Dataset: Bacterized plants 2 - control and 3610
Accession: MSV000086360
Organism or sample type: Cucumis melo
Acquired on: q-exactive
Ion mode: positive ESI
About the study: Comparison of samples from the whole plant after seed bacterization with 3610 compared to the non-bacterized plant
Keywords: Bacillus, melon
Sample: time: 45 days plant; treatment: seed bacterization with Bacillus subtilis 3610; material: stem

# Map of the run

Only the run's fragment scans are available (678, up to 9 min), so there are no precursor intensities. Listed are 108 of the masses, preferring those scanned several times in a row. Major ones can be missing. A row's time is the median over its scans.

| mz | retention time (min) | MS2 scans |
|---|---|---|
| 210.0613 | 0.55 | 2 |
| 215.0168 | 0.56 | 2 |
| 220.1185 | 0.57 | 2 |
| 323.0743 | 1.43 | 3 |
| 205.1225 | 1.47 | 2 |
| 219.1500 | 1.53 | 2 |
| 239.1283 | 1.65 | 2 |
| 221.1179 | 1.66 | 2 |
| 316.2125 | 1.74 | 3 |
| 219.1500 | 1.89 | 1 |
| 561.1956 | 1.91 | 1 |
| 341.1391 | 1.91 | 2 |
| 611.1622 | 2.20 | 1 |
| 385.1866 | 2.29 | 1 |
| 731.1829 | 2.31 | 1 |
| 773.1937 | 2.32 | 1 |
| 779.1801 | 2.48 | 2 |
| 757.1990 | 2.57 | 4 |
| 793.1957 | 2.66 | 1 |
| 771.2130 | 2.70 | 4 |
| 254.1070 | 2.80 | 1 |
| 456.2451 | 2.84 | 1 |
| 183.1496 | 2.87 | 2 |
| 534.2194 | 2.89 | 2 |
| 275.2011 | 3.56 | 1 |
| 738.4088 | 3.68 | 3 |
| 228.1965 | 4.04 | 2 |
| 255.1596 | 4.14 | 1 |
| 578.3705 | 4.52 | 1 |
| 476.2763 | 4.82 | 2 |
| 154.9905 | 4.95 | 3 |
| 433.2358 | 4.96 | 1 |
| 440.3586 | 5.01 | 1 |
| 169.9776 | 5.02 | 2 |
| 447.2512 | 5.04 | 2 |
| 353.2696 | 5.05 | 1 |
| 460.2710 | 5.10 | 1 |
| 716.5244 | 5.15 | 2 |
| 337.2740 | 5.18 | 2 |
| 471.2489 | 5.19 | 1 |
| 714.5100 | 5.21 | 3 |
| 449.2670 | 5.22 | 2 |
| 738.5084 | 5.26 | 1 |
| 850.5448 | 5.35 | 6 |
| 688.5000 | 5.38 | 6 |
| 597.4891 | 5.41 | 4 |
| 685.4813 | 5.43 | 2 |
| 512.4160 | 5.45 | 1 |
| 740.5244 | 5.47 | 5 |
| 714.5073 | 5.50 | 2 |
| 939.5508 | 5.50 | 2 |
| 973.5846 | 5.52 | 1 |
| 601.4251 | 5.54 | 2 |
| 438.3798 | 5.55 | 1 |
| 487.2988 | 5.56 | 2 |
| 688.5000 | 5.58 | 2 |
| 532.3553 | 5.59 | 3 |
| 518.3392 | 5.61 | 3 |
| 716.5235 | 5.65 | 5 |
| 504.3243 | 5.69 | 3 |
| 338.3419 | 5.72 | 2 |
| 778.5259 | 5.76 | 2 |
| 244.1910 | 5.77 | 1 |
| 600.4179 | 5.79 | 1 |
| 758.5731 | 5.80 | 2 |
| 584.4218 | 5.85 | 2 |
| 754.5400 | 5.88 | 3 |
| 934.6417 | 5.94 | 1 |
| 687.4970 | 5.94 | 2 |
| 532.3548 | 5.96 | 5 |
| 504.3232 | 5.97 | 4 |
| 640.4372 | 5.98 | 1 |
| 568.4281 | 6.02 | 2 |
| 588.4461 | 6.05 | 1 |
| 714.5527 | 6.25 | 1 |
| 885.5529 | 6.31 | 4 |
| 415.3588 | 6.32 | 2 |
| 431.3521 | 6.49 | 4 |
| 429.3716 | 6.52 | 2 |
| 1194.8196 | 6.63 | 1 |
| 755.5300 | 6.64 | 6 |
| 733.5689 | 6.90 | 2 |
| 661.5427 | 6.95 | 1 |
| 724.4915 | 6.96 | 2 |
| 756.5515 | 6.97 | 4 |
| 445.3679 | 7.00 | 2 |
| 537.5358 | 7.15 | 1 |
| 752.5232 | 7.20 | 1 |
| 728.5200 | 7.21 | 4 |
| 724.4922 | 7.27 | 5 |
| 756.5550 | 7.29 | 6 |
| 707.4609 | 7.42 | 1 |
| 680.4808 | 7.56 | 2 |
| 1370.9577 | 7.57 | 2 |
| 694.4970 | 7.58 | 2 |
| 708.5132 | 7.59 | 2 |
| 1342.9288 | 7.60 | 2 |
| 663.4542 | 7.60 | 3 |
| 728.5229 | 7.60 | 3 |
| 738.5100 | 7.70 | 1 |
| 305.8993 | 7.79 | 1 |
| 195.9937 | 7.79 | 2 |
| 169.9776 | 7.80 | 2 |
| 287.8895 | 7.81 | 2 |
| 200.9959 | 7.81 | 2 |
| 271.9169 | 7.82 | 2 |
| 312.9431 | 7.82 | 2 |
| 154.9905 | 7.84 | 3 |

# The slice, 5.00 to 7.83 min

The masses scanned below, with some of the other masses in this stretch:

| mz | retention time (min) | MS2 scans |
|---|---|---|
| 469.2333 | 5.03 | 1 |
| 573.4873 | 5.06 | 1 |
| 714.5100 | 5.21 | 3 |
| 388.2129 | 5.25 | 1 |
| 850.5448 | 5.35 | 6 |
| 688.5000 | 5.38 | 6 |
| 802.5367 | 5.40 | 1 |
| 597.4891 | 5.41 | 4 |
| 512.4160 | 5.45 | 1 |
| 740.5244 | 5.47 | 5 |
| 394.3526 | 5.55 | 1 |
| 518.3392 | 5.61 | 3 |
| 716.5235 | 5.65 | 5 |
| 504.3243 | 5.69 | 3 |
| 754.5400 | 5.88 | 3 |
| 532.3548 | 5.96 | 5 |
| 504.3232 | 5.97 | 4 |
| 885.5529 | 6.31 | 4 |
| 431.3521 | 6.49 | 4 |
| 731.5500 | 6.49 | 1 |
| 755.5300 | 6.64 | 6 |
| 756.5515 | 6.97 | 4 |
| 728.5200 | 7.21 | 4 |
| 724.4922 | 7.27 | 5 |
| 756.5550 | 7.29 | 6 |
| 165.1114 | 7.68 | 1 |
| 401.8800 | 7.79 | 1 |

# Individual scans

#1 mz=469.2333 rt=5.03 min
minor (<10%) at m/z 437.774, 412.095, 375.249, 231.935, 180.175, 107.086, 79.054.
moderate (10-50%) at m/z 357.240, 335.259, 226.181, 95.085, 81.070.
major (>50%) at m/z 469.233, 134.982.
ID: Ion C22H39NaO7P+, likely [M+Na]+ of C22H39O7P; structure open. This scan alone may not settle the call.
Peak formulas, by exact mass: 79.054 C6H7+; 81.070 C6H9+; 95.085 C7H11+; 107.086 C8H11+; 134.982 CH5NaO4P+; 335.259 C21H35O3+ (loss of CH4NaO4P); 375.249 C21H36NaO4+ (loss of CH3O3P); 469.233 C22H39NaO7P+ precursor

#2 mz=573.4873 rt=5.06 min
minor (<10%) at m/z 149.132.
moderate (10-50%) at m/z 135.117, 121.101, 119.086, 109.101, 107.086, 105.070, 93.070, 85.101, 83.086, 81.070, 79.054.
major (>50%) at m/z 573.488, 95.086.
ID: Candidate ion formulas, none certain: C37H65O4+, score 0.70. Assuming C37H65O4+: fragment formulas: 149.132 C11H17+, 135.117 C10H15+, 121.101 C9H13+, 119.086 C9H11+, 109.101 C8H13+, 107.086 C8H11+, 105.070 C8H9+, 95.086 C7H11+, 93.070 C7H9+, 85.101 C6H13+, 83.086 C6H11+, 81.070 C6H9+, 79.054 C6H7+.

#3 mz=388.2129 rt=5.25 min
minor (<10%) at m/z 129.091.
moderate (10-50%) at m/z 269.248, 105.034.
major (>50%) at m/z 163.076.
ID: Tentative composition C22H30NO5+.
Peak formulas, by exact mass: 105.034 C7H5O+; 163.076 C10H11O2+

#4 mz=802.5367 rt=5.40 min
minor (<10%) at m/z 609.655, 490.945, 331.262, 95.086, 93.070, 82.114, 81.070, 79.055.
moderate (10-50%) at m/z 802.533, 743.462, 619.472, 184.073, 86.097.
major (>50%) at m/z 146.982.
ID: The ion is C44H78NNaO8P+.
Peak formulas, by exact mass: 79.055 C6H7+; 81.070 C6H9+; 86.097 C5H12N+; 93.070 C7H9+; 95.086 C7H11+; 146.982 C2H5NaO4P+; 743.462 C41H69NaO8P+ (loss of C3H9N); 802.533 C44H78NNaO8P+ precursor

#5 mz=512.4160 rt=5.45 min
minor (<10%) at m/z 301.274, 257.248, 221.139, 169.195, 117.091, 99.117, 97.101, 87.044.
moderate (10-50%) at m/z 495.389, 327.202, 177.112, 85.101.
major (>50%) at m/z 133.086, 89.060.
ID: [M+NH4]+ of C26H54O8; probably Dodecylheptaglycol, CCCCCCCCCCCCOCCOCCOCCOCCOCCOCCOCCO or a near isomer.
Peak formulas, by exact mass: 85.101 C6H13+; 87.044 C4H7O2+; 89.060 C4H9O2+; 117.091 C6H13O2+; 133.086 C6H13O3+; 177.112 C8H17O4+; 257.248 C16H33O2+; 327.202 C14H31O8+ (loss of C12H27N); 495.389 C26H55O8+ (loss of NH3)

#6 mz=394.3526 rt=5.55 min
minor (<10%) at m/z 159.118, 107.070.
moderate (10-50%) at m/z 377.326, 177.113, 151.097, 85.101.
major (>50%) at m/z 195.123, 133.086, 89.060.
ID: Ion C21H48NO5+, likely [M+NH4]+ of C21H44O5; structure open. This scan alone may not settle the call.
Peak formulas, by exact mass: 85.101 C6H13+; 107.070 C4H11O3+; 151.097 C6H15O4+; 195.123 C8H19O5+ (loss of C13H29N); 377.326 C21H45O5+ (loss of NH3)
Possible structures for C21H44O5 [M+NH4]+ (probability): 0.10 2-[2-[2-(2-tridecoxyethoxy)ethoxy]ethoxy]ethanol, CCCCCCCCCCCCCOCCOCCOCCOCCO; 0.05 2-[2-[2-(2-tridecan-7-yloxyethoxy)ethoxy]ethoxy]ethanol, CCCCCCC(CCCCCC)OCCOCCOCCOCCO; 0.04 CCCCCCCCCCCC(C)OCCOCCOCCOCCO (in silico); 0.81 other

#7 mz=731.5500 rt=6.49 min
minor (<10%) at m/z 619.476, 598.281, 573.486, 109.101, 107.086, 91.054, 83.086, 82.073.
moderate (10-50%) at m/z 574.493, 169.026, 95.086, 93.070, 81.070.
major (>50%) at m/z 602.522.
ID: Fragments with one fitting formula: 109.101 C8H13+, 107.086 C8H11+, 95.086 C7H11+, 93.070 C7H9+, 91.054 C7H7+, 83.086 C6H11+, 81.070 C6H9+.

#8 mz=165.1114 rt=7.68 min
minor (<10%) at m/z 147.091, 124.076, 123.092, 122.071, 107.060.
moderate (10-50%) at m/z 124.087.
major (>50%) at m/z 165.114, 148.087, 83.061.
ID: Possibly a dimer of the ion at 83.061. Fragments with one fitting formula: 83.061 C4H7N2+.

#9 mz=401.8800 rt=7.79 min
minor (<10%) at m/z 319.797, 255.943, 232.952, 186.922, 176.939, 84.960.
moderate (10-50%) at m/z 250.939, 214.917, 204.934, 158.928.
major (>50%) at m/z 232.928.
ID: Reads as inorganic or metal-containing ion.

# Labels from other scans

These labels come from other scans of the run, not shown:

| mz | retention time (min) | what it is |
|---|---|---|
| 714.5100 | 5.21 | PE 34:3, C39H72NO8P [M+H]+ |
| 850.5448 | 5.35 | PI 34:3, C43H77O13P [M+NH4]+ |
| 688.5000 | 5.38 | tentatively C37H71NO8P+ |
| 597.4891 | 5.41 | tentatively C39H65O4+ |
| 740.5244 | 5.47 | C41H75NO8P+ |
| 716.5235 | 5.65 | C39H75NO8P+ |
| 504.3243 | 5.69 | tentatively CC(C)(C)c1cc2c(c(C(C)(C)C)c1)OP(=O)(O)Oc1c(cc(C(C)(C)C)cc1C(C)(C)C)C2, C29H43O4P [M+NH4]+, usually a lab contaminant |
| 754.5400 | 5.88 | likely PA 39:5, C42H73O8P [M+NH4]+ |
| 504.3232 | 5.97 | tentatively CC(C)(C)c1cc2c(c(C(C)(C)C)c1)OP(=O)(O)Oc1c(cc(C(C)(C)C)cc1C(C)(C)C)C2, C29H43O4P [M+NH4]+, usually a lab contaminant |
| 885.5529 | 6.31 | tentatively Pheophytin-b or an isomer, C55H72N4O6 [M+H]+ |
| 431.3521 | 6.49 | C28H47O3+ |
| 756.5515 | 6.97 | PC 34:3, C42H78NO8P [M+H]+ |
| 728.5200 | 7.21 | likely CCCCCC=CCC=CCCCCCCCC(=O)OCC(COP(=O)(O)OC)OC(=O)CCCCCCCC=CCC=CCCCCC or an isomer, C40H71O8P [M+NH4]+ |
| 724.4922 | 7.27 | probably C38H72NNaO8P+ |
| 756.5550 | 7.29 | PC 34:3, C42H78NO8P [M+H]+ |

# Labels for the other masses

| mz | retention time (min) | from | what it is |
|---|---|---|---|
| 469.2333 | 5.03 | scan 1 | probably C22H39O7P [M+Na]+ |
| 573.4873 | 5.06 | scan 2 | unknown |
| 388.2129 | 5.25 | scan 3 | tentatively C22H30NO5+ |
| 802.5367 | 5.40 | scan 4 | C44H78NNaO8P+ |
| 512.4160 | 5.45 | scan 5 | likely Dodecylheptaglycol or an isomer, C26H54O8 [M+NH4]+, usually a lab contaminant |
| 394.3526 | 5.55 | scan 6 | probably C21H44O5 [M+NH4]+ |
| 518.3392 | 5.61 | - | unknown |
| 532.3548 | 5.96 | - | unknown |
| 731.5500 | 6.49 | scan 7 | unknown |
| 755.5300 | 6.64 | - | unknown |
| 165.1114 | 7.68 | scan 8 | unknown |
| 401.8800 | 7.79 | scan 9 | probably an inorganic or metal-containing ion |